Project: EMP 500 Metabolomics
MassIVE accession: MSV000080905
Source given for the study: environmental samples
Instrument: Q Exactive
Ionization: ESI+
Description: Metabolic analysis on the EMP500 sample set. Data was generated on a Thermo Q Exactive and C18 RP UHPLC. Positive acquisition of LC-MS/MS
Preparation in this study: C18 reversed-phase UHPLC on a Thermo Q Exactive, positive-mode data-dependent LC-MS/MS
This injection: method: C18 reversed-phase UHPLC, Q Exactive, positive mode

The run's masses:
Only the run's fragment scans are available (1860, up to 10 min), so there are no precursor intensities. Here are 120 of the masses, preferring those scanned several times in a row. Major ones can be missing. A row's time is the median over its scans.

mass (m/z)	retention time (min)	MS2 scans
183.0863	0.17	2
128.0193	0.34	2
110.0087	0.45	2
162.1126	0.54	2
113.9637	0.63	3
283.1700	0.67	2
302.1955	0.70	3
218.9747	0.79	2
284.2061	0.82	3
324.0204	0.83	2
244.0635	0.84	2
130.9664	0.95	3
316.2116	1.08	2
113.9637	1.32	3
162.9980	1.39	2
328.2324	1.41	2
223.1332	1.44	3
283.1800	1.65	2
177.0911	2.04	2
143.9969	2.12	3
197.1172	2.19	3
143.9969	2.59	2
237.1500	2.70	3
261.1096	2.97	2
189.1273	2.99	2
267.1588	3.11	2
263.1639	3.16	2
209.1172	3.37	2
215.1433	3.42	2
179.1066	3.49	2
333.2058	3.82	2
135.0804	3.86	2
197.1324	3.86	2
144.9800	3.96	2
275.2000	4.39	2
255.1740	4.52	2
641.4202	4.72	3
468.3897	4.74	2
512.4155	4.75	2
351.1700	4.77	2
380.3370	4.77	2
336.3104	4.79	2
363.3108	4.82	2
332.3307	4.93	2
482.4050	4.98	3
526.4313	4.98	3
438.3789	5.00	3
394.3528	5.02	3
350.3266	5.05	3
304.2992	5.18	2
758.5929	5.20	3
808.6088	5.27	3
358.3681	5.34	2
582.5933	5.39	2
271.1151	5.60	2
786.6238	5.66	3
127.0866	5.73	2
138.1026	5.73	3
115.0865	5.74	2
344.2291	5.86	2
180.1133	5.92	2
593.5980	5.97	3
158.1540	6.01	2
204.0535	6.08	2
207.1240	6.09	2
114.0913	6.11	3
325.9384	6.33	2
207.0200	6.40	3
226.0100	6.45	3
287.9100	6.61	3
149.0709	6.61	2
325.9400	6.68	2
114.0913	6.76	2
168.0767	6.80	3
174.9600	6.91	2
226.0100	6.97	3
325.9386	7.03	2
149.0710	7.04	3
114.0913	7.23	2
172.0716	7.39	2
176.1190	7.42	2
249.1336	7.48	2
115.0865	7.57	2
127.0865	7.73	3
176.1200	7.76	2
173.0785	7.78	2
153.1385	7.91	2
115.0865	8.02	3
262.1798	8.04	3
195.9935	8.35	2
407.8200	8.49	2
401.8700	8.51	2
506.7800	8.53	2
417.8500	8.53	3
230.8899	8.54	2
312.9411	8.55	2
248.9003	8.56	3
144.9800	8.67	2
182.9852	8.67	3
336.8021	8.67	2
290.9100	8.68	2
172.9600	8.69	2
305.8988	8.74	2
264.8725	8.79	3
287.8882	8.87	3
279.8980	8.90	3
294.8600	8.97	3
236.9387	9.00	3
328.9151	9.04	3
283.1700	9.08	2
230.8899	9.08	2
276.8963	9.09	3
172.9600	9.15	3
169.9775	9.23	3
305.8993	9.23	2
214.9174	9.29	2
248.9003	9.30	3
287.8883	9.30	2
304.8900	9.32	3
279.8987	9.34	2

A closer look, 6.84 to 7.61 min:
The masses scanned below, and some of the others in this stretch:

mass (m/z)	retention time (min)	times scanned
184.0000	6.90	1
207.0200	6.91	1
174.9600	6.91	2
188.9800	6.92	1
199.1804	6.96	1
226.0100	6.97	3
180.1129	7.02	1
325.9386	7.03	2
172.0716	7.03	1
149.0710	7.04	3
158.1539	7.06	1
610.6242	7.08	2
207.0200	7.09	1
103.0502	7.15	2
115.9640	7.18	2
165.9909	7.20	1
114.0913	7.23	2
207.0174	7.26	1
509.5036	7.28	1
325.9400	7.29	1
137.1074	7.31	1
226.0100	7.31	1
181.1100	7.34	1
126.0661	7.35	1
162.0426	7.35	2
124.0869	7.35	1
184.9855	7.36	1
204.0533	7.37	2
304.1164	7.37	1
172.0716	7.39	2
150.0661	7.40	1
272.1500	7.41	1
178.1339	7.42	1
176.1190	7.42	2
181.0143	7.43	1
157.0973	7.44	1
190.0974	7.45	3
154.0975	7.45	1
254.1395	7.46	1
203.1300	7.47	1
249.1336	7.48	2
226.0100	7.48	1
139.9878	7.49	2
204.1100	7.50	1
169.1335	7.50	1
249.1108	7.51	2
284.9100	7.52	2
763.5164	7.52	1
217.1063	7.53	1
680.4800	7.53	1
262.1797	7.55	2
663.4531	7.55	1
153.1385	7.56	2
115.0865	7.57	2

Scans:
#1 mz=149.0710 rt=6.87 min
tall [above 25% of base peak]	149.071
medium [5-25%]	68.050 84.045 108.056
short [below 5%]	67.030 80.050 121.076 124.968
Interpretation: Composition C8H9N2O+; not identified further.
Peak assignments:
- 67.030 C3H3N2+
- 68.050 C4H6N+
- 80.050 C5H6N+
- 84.045 C4H6NO+
- 121.076 C7H9N2+
- 149.071 precursor

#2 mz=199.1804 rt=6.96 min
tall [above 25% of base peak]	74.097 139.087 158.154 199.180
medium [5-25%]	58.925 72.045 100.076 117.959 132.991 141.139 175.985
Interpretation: Composition C11H23N2O+; not identified further.
Peak assignments:
- 72.045 C3H6NO+
- 74.097 C4H12N+
- 100.076 C5H10NO+
- 141.139 C8H17N2+
- 158.154 C9H20NO+
- 199.180 precursor

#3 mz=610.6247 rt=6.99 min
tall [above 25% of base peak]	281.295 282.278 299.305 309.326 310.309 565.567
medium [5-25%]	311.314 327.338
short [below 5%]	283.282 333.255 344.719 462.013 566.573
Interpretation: Composition C38H80N3O2+; not identified further. Another ion of the same compound would help confirm this.
Peak assignments:
- 281.295 C18H37N2+
- 282.278 C18H36NO+
- 299.305 C18H39N2O+
- 309.326 C20H41N2+
- 310.309 C20H40NO+
- 327.338 C20H43N2O+
- 565.567 C36H73N2O2+

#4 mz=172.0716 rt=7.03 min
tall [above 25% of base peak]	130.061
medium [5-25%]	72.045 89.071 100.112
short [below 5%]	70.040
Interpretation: C6H10N3O3+; most likely C6H9N3O3 as [M+H]+. No structure assigned.
Peak assignments:
- 72.045 C3H6NO+
- 89.071 C3H9N2O+
- 130.061 C4H8N3O2+
Structure candidates for C6H9N3O3 [M+H]+, most likely first:
- 1-[2-(nitromethylidene)imidazolidin-1-yl]ethanone, CC(=O)N1CCNC1=C[N+](=O)[O-] (0.11)
- not listed (0.89)

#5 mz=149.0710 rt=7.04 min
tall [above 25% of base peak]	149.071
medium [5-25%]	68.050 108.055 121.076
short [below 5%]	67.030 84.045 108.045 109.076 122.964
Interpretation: Composition C8H9N2O+; not identified further.
Peak assignments:
- 67.030 C3H3N2+
- 68.050 C4H6N+
- 84.045 C4H6NO+
- 108.045 C6H6NO+
- 121.076 C7H9N2+
- 149.071 precursor

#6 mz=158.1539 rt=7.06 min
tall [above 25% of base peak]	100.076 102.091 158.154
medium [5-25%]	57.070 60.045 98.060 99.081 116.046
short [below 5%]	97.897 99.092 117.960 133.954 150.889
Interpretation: C9H20NO+; most likely C9H19NO as [M+H]+. No structure assigned.
Peak assignments:
- 57.070 C4H9+
- 60.045 C2H6NO+
- 99.081 C6H11O+
- 100.076 C5H10NO+
- 102.091 C5H12NO+
- 158.154 precursor
Structure candidates for C9H19NO [M+H]+, most likely first:
- N,N-dibutylformamide, CCCCN(C=O)CCCC (0.08)
- N-heptylacetamide, CCCCCCCNC(C)=O (0.05)
- 3-methyl-N-propylpentanamide, CCCNC(=O)CC(C)CC (0.05)
- not listed (0.82)

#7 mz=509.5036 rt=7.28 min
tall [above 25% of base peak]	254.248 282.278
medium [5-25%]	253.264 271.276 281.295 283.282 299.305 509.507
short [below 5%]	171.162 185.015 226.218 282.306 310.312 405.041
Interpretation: C32H65N2O2+; most likely C32H64N2O2 as [M+H]+. No structure assigned. Likely class: Fatty Acyls.
Peak assignments:
- 253.264 C16H33N2+
- 254.248 C16H32NO+
- 271.276 C16H35N2O+
- 281.295 C18H37N2+
- 282.278 C18H36NO+
- 299.305 C18H39N2O+
- 509.507 precursor
Structure candidates for C32H64N2O2 [M+H]+, most likely first:
- N-[2-(tetradecanoylamino)ethyl]hexadecanamide, CCCCCCCCCCCCCCCC(=O)NCCNC(=O)CCCCCCCCCCCCC (0.50)
- not listed (0.50)

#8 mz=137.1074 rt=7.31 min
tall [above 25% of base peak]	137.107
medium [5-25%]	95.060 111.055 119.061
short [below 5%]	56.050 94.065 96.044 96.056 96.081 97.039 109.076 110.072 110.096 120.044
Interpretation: Composition C8H13N2+; not identified further.

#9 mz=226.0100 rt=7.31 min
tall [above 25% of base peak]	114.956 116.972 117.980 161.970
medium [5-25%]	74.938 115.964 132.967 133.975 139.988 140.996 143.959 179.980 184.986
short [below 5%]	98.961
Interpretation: Reads as inorganic or metal-containing ion.

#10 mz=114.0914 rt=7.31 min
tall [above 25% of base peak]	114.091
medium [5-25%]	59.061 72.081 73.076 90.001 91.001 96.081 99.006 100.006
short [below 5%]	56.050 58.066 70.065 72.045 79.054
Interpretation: C6H12NO+; most likely C6H11NO as [M+H]+. No structure assigned.

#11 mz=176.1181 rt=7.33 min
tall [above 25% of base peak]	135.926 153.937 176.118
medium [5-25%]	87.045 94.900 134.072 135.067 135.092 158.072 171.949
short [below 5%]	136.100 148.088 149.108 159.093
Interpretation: Best ion formula, uncertain: C10H14N3+.

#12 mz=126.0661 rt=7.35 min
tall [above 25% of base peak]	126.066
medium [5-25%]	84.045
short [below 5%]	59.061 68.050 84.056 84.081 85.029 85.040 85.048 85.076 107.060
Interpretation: Tentatively 2-amino-4-hydroxy-6-methylpyrimidine, Cc1cc(O)nc(N)n1 (C5H7N3O, [M+H]+).
Peak assignments:
- 59.061 C2H7N2+
- 68.050 C4H6N+
- 84.045 C4H6NO+
- 84.056 C3H6N3+
- 85.040 C3H5N2O+
- 126.066 precursor
Structure candidates for C5H7N3O [M+H]+, most likely first:
- 2-amino-4-hydroxy-6-methylpyrimidine, Cc1cc(O)nc(N)n1 (0.69)
- not listed (0.31)

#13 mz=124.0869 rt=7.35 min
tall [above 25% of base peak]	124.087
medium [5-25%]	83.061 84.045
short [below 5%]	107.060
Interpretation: Composition C6H10N3+; not identified further.
Peak assignments:
- 83.061 C4H7N2+
- 107.060 C6H7N2+
- 124.087 precursor

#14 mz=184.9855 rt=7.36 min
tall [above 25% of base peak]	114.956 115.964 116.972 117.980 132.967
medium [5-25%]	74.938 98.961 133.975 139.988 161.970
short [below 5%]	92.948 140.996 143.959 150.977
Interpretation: Reads as inorganic or metal-containing ion.

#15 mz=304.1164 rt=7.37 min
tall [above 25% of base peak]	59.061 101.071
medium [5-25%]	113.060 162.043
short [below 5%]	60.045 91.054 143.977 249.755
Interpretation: Fragments with one fitting formula: 101.071 C4H9N2O+, 59.061 C2H7N2+. Formula: undetermined. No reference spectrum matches.

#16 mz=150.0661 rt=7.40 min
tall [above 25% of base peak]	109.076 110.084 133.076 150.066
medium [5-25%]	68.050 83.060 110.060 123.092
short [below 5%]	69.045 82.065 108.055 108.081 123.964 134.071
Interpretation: Best ion formula, uncertain: C7H8N3O+.

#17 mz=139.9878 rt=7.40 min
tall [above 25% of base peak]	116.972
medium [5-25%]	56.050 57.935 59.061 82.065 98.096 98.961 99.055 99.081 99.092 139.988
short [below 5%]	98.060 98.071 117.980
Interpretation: Reads as nickel adduct ion (NiC4H6N2+).

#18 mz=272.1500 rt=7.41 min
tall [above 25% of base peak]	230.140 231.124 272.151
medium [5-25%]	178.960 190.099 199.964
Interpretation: Best ion formula, uncertain: C14H18N5O+. Another ion of the same compound would help confirm this.
Peak assignments:
- 190.099 C10H12N3O+
- 230.140 C12H16N5+
- 231.124 C12H15N4O+
- 272.151 precursor

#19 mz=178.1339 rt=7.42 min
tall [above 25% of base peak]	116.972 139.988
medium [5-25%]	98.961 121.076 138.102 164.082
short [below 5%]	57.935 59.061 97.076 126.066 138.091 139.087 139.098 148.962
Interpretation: Best ion formula, uncertain: C10H16N3+. This scan alone may not settle the call. Much of the strong signal is not assigned to this ion.

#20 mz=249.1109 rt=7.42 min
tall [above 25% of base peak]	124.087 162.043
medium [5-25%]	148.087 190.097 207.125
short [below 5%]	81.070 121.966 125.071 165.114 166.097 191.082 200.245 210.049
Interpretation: Fragments with one fitting formula: 148.087 C8H10N3+, 124.087 C6H10N3+. Formula: undetermined. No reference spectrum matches.

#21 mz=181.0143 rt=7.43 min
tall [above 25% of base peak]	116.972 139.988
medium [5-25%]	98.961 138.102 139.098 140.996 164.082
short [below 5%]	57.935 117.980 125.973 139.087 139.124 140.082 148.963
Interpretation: Reads as nickel adduct ion (NiC6H9N3+).

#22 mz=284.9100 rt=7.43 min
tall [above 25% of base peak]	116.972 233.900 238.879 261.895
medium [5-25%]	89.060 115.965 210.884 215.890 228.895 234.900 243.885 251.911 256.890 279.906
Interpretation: Reads as inorganic or metal-containing ion.

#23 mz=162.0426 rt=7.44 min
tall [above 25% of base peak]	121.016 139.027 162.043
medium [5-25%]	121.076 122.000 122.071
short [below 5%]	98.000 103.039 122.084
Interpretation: Reads as calcium adduct ion (CaC2H10N4O2+).

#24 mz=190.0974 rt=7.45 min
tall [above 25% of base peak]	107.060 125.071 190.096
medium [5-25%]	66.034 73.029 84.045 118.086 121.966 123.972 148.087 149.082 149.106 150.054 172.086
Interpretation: Composition C10H12N3O+; not identified further.

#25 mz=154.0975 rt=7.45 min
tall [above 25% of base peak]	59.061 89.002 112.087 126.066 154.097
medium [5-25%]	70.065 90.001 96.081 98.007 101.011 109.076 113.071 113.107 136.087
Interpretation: C7H12N3O+; most likely C7H11N3O as [M+H]+. No structure assigned.
Peak assignments:
- 59.061 C2H7N2+
- 70.065 C4H8N+
- 96.081 C6H10N+
- 109.076 C6H9N2+
- 112.087 C5H10N3+
- 113.071 C5H9N2O+
- 126.066 C5H8N3O+
- 136.087 C7H10N3+
- 154.097 precursor
Structure candidates for C7H11N3O [M+H]+, most likely first:
- N-Acetylhistamine, CC(=O)NCCc1c[nH]cn1 (0.34)
- not listed (0.66)

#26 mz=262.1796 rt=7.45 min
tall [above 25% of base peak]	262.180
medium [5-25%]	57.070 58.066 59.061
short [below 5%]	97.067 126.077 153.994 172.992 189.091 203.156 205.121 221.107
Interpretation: Composition C16H24NO2+; not identified further. This scan alone may not settle the call.
Peak assignments:
- 57.070 C4H9+
- 58.066 C3H8N+
- 189.091 C12H13O2+
- 262.180 precursor

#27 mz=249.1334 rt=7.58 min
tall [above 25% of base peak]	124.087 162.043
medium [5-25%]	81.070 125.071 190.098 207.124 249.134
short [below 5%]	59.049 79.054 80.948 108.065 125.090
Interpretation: Fragments with one fitting formula: 125.071 C6H9N2O+, 81.070 C6H9+. Ranked ion formulas (unconfirmed): C12H17N4O2+ 0.21. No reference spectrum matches.

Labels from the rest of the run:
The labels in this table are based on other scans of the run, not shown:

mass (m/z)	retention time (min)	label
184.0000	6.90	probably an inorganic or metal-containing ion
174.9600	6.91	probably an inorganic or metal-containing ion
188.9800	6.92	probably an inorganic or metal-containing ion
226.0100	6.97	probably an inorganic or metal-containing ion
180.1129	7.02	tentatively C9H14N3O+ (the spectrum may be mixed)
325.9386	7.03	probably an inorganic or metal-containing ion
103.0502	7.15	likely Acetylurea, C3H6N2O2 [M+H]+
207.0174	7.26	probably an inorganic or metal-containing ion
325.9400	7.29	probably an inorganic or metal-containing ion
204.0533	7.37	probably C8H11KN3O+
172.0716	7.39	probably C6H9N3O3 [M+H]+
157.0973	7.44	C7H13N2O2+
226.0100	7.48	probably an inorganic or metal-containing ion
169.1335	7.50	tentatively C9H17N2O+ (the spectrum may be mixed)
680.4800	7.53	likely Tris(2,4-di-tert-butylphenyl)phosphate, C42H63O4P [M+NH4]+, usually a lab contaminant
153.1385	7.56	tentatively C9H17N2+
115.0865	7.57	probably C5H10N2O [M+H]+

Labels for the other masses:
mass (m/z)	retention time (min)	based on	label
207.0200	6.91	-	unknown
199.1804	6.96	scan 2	C11H23N2O+
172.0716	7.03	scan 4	probably C6H9N3O3 [M+H]+
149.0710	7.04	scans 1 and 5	C8H9N2O+
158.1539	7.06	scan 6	probably C9H19NO [M+H]+
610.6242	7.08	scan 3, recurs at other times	probably C38H80N3O2+ (perhaps background, or a peak's tail)
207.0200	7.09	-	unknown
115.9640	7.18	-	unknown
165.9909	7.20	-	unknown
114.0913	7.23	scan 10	probably C6H11NO [M+H]+
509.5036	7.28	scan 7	probably C32H64N2O2 [M+H]+
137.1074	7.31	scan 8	probably C8H13N2+
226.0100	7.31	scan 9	probably an inorganic or metal-containing ion
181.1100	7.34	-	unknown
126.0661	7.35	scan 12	tentatively 2-amino-4-hydroxy-6-methylpyrimidine, C5H7N3O [M+H]+
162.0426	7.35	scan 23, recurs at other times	probably a calcium adduct ion (perhaps background, or a peak's tail)
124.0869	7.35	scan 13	C6H10N3+
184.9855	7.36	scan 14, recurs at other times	probably an inorganic or metal-containing ion (perhaps background, or a peak's tail)
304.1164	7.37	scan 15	unknown
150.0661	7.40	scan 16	tentatively C7H8N3O+
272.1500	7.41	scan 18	tentatively C14H18N5O+
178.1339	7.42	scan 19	tentatively C10H16N3+ (the spectrum may be mixed)
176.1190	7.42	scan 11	tentatively C10H14N3+
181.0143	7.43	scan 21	probably a nickel adduct ion
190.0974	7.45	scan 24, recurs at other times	probably C10H12N3O+ (perhaps background, or a peak's tail)
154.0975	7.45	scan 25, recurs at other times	probably C7H11N3O [M+H]+ (perhaps background, or a peak's tail)
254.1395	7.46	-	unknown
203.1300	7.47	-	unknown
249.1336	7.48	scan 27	unknown
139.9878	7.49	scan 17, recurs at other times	probably a nickel adduct ion (perhaps background, or a peak's tail)
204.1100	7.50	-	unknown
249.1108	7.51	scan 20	unknown
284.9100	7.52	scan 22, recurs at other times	probably an inorganic or metal-containing ion (perhaps background, or a peak's tail)
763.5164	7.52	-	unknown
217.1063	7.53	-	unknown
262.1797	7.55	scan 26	probably C16H24NO2+
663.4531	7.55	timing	probably [M+H]+ of the molecule that gives 680.4800 (likely Tris(2,4-di-tert-butylphenyl)phosphate), usually a lab contaminant

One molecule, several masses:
- At 7.53 min, 2 masses probably come from one molecule, likely Tris(2,4-di-tert-butylphenyl)phosphate (C42H63O4P), usually a lab contaminant: 680.4800 [M+NH4]+ and 663.4531 [M+H]+.